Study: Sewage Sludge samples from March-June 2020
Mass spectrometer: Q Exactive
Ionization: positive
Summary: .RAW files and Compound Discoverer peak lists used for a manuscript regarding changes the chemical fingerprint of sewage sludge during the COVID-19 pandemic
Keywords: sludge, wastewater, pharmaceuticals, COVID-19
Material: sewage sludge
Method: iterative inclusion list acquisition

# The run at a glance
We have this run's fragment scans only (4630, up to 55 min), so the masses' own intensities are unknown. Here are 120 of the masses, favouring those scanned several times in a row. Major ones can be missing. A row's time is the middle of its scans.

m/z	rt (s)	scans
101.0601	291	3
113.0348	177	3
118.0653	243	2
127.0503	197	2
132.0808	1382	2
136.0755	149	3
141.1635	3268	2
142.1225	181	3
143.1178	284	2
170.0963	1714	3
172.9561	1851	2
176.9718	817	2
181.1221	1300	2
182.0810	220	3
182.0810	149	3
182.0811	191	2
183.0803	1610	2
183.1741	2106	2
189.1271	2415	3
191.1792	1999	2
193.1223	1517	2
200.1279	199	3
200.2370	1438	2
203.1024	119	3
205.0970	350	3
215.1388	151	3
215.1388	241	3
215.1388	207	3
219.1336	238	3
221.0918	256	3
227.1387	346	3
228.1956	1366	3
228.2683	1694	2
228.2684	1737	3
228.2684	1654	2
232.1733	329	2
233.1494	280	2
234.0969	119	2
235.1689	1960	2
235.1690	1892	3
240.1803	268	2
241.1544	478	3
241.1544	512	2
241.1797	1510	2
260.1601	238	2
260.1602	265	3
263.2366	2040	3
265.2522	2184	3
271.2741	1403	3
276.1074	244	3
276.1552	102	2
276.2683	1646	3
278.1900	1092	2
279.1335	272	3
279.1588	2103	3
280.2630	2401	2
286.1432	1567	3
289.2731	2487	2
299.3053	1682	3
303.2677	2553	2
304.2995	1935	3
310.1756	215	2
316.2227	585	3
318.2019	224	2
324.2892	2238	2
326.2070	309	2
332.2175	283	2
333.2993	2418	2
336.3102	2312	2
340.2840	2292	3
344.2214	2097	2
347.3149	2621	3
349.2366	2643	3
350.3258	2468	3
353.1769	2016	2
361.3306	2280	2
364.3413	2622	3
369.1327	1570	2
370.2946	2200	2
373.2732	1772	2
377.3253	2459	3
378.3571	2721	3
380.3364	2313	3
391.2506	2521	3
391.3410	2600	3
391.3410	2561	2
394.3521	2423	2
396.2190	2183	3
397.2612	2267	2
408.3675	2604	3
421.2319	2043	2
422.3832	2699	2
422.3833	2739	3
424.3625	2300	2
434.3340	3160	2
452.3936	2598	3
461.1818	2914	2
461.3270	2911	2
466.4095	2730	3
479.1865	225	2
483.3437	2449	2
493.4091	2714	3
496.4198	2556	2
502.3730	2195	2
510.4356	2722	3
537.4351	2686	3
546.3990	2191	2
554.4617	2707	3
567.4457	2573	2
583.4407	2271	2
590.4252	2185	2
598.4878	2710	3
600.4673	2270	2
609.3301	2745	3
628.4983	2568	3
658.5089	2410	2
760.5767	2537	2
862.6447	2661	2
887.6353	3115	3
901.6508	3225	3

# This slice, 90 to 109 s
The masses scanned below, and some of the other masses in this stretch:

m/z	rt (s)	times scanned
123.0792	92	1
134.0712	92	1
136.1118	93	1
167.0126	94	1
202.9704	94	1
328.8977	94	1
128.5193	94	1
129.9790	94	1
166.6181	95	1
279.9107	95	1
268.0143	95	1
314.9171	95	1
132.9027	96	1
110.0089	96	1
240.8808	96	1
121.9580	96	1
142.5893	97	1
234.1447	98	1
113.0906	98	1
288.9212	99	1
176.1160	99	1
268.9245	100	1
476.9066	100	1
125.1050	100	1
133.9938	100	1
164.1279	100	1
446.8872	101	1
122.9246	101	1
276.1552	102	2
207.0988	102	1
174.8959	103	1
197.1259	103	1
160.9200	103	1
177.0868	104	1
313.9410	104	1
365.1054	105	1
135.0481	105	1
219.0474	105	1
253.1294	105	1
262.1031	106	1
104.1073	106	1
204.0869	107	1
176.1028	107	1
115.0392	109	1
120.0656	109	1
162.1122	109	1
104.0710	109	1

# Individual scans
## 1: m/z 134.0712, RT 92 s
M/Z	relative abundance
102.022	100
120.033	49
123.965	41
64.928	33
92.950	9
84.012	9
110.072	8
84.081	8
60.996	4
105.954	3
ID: The ion is C7H8N3+. A better scan would help confirm this. Some main peaks are unassigned, so the spectrum may be mixed.

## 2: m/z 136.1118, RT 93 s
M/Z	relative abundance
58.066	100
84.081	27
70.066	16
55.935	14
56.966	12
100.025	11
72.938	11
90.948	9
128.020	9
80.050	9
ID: The ion is C9H14N+.
Peak assignments: 84.081: C5H10N+ (C4H4 lost) | 80.050: C5H6N+ (C4H8 lost) | 70.066: C4H8N+ (C5H6 lost) | 58.066: C3H8N+ (C6H6 lost)

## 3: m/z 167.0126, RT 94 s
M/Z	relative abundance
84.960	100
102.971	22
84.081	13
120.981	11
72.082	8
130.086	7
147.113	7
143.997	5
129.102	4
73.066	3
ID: No formula scored well. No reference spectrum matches.

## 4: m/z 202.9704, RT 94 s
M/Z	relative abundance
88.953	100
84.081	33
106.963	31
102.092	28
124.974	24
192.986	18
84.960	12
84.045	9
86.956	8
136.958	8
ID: No formula scored well. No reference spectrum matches.

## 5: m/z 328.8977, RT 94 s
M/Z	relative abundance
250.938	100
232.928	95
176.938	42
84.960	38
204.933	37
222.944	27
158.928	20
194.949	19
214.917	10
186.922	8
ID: Reads as inorganic or metal-containing ion.

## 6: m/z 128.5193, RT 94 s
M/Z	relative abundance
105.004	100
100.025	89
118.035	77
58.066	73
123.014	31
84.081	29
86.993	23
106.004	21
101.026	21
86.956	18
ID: No formula scored well. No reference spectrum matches.

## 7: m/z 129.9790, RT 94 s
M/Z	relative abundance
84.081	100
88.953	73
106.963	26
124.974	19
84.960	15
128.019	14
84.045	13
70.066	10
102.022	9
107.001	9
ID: No formula scored well. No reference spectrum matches.

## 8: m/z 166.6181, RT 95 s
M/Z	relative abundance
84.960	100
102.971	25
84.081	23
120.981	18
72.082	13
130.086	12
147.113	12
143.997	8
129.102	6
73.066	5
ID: No formula scored well. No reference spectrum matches.

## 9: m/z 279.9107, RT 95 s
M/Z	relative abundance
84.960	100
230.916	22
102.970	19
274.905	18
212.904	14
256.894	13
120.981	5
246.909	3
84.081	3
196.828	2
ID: Reads as inorganic or metal-containing ion.

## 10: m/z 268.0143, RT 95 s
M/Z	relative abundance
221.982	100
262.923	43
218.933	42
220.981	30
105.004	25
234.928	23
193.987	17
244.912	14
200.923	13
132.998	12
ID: Reads as inorganic or metal-containing ion.

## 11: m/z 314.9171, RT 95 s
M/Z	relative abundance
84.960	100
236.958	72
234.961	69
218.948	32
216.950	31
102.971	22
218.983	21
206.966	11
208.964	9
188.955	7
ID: Reads as inorganic or metal-containing ion.

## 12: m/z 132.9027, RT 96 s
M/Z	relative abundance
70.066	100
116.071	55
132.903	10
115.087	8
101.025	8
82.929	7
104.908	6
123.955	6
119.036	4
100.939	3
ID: No formula scored well. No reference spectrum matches.

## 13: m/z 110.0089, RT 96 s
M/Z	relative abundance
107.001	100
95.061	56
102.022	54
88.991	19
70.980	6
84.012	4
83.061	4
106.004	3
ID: Likely magnesium adduct ion: MgC3H4NO2+. A better scan would help confirm this.

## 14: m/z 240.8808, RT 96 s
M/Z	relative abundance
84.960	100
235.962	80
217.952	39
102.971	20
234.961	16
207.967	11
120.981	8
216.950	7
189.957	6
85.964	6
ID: Reads as inorganic or metal-containing ion.

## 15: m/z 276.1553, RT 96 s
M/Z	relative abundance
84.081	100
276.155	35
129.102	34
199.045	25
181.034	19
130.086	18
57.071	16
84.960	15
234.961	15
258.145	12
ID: C11H22N3O5+; most likely C11H21N3O5 as [M+H]+. No structure assigned. Likely class: Carboxylic acids and derivatives.
Chance of each structure for C11H21N3O5 [M+H]+: 45% lysylglutamic acid, NCCCCC(N)C(=O)NC(CCC(=O)O)C(=O)O | 9% gamma-Glutamyllysine, NCCCCC(NC(=O)CCC(N)C(=O)O)C(=O)O | 5% H-Glu-Lys-OH, NCCCCC(NC(=O)C(N)CCC(=O)O)C(=O)O | 41% none of these
Peak assignments: 276.155: C11H22N3O5+ (precursor) | 258.145: C11H20N3O4+ (H2O lost) | 130.086: C6H12NO2+ | 129.102: C6H13N2O+ | 84.081: C5H10N+ | 57.071: C4H9+

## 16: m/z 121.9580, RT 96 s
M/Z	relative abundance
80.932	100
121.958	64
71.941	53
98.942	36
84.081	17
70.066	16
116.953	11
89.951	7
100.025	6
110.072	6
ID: Reads as inorganic or metal-containing ion.

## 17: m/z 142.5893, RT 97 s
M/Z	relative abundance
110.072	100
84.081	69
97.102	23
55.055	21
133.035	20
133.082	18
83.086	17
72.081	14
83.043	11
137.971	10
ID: No formula scored well. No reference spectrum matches.

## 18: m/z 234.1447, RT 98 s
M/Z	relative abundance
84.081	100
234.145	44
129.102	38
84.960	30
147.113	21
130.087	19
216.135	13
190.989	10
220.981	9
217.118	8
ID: Likely Seryl-lysine, NCCCCC(NC(=O)C(N)CO)C(=O)O or a close isomer (C9H19N3O4, [M+H]+). Likely class: Carboxylic acids and derivatives.
Peak assignments: 234.145: C9H20N3O4+ (precursor) | 217.118: C9H17N2O4+ (NH3 lost) | 216.135: C9H18N3O3+ (H2O lost) | 147.113: C6H15N2O2+ (C3H5NO2 lost) | 130.087: C6H12NO2+ | 129.102: C6H13N2O+ | 84.081: C5H10N+

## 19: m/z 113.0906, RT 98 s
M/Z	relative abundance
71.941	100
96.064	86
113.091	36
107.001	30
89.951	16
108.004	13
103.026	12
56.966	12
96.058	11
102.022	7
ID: Neutral losses: NH3 to 96.064. No formula scored well. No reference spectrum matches.

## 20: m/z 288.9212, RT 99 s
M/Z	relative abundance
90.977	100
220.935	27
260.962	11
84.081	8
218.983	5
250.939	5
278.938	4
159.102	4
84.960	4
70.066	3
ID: Reads as inorganic or metal-containing ion.

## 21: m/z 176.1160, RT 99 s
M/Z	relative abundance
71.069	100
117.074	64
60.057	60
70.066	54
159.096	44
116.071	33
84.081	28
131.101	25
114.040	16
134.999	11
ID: Small ions: 116.071 C5H10NO2+, 84.081 C5H10N+. No formula scored well. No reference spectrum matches.

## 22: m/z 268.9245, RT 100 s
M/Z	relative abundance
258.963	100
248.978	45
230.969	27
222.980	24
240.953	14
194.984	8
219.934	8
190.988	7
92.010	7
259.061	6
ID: Reads as inorganic or metal-containing ion.

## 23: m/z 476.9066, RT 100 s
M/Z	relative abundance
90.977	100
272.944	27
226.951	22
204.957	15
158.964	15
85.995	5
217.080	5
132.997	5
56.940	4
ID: Reads as inorganic or metal-containing ion.

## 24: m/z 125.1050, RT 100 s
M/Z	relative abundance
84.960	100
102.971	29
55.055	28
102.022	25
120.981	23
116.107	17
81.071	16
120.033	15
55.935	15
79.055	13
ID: No formula scored well. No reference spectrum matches.

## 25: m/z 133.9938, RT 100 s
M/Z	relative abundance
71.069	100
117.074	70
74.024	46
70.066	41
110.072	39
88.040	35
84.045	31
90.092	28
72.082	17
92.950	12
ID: No formula scored well. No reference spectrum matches.

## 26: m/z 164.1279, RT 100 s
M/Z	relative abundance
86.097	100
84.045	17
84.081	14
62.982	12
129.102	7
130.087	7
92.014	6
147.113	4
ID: C7H18NO3+; most likely C7H17NO3 as [M+H]+. No structure assigned.
Peak assignments: 130.087: C6H12NO2+ | 86.097: C5H12N+ (C2H6O3 lost) | 84.081: C5H10N+ | 84.045: C4H6NO+

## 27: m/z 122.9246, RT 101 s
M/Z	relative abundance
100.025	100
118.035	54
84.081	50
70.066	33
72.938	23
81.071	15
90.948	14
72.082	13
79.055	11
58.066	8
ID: No formula scored well. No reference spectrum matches.

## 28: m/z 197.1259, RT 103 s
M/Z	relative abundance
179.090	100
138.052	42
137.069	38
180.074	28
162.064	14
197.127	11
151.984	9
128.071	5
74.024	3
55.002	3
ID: The ion is C8H18N2NaO2+. Another ion of the same compound would help confirm this.

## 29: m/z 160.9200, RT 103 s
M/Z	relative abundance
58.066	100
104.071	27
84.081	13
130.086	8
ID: No formula scored well. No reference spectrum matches.

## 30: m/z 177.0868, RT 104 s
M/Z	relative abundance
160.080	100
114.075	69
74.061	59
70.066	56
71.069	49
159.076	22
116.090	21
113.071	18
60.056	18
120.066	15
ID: The ion is C6H13N2O4+.

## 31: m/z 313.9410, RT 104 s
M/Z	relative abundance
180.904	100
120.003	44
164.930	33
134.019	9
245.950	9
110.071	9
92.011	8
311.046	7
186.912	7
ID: Ion formula probably C8H7NNaO5P2S+.
Peak assignments: 92.011: C3H3NNaO+

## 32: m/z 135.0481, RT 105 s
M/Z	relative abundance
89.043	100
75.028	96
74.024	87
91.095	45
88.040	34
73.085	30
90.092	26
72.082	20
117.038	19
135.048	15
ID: The ion is C4H8NO4+. The selected precursor is its M+1 isotope peak.

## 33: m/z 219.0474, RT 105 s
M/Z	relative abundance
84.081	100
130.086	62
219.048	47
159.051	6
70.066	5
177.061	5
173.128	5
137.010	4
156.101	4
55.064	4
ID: No formula scored well. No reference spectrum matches.

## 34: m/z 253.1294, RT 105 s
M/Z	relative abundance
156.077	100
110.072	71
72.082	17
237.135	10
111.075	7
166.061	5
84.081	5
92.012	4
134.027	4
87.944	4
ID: Tentatively Histidylproline, NC(Cc1c[nH]cn1)C(=O)N1CCCC1C(=O)O or a related isomer (C11H16N4O3, [M+H]+). Likely class: Carboxylic acids and derivatives. A better scan would help confirm this.
Chance of each structure for C11H16N4O3 [M+H]+: 44% Histidylproline, NC(Cc1c[nH]cn1)C(=O)N1CCCC1C(=O)O | 3% Pro-His, O=C(O)C(Cc1cnc[nH]1)NC(=O)C1CCCN1 | 53% none of these
Peak assignments: 166.061: C7H8N3O2+ (C4H9NO lost) | 156.077: C6H10N3O2+ (C5H7NO lost) | 110.072: C5H8N3+ | 84.081: C5H10N+ | 72.082: C4H10N+

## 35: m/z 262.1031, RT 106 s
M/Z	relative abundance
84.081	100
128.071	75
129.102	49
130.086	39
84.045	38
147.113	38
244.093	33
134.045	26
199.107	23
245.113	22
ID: C9H16N3O6+; most likely C9H15N3O6 as [M+H]+. No structure assigned. Likely class: Carboxylic acids and derivatives.
Chance of each structure for C9H15N3O6 [M+H]+: 26% Gln-Asp, NC(=O)CCC(N)C(=O)NC(CC(=O)O)C(=O)O | 74% none of these
Peak assignments: 244.093: C9H14N3O5+ (H2O lost) | 147.113: C6H15N2O2+ | 134.045: C4H8NO4+ | 130.086: C6H12NO2+ | 129.102: C6H13N2O+ | 128.071: C6H10NO2+ | 84.081: C5H10N+ | 84.045: C4H6NO+

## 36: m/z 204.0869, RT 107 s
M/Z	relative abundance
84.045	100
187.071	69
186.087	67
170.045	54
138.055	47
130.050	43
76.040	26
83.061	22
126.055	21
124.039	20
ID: C8H14NO5+; most likely C8H13NO5 as [M+H]+. No structure assigned.
Peak assignments: 170.045: C7H8NO4+ | 138.055: C7H8NO2+ | 130.050: C5H8NO3+ (C3H6O2 lost) | 126.055: C6H8NO2+ (C2H6O3 lost) | 124.039: C6H6NO2+ | 84.045: C4H6NO+ | 76.040: C2H6NO2+

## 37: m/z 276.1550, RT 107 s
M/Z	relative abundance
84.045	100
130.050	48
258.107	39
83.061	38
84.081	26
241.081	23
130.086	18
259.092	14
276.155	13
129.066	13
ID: C11H22N3O5+; most likely C11H21N3O5 as [M+H]+. No structure assigned. Likely class: Carboxylic acids and derivatives.
Peak assignments: 276.155: C11H22N3O5+ (precursor) | 130.086: C6H12NO2+ | 130.050: C5H8NO3+ | 129.066: C5H9N2O2+ | 84.081: C5H10N+ | 84.045: C4H6NO+ | 83.061: C4H7N2+

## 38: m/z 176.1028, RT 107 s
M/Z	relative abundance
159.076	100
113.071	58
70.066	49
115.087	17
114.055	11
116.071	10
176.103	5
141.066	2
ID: Level 2: Citrulline | C6H13N3O3 | [M+H]+ | NC(=O)NCCCC(N)C(=O)O A positional isomer or stereoisomer could give the same spectrum. Class: Organic acids and derivatives > Carboxylic acids and derivatives.
Peak assignments: 176.103: C6H14N3O3+ (precursor) | 159.076: C6H11N2O3+ (NH3 lost) | 141.066: C6H9N2O2+ (H2O + NH3 lost) | 116.071: C5H10NO2+ (piece *CCCC(N)C(=O)O) | 115.087: C5H11N2O+ (CH3NO2 lost) | 114.055: C5H8NO2+ (CH6N2O lost) | 113.071: C5H9N2O+ (CH5NO2 lost) | 70.066: C4H8N+

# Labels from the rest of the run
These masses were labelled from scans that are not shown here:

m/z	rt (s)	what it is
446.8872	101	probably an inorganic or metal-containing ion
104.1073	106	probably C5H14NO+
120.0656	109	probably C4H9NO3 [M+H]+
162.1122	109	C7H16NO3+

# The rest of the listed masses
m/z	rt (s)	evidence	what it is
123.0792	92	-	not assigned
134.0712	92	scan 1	probably C7H8N3+ (the spectrum may be mixed)
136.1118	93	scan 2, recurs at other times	C9H14N+ (perhaps background, or a peak's tail)
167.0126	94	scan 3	not assigned
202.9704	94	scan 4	not assigned
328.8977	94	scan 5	probably an inorganic or metal-containing ion
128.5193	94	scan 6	not assigned
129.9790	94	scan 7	not assigned
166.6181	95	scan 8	not assigned
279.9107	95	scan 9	probably an inorganic or metal-containing ion
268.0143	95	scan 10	probably an inorganic or metal-containing ion
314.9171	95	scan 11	probably an inorganic or metal-containing ion
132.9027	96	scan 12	not assigned
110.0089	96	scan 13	probably a magnesium adduct ion
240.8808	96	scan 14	probably an inorganic or metal-containing ion
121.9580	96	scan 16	probably an inorganic or metal-containing ion
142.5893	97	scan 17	not assigned
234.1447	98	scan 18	likely Seryl-lysine or an isomer, C9H19N3O4 [M+H]+
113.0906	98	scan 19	not assigned
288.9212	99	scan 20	probably an inorganic or metal-containing ion
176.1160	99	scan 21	not assigned
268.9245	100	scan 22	probably an inorganic or metal-containing ion
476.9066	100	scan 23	probably an inorganic or metal-containing ion
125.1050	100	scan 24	not assigned
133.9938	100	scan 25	not assigned
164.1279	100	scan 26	probably C7H17NO3 [M+H]+
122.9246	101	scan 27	not assigned
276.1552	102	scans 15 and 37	probably C11H21N3O5 [M+H]+
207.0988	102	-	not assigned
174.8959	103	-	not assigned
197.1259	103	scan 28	probably C8H18N2NaO2+
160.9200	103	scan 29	not assigned
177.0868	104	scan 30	probably C6H13N2O4+
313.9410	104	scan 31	tentatively C8H7NNaO5P2S+
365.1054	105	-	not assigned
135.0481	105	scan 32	perhaps an isotope peak of C4H8NO4+
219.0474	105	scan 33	not assigned
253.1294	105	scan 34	tentatively Histidylproline or an isomer, C11H16N4O3 [M+H]+
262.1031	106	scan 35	probably C9H15N3O6 [M+H]+
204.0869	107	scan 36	probably C8H13NO5 [M+H]+
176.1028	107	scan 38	putatively Citrulline, C6H13N3O3 [M+H]+
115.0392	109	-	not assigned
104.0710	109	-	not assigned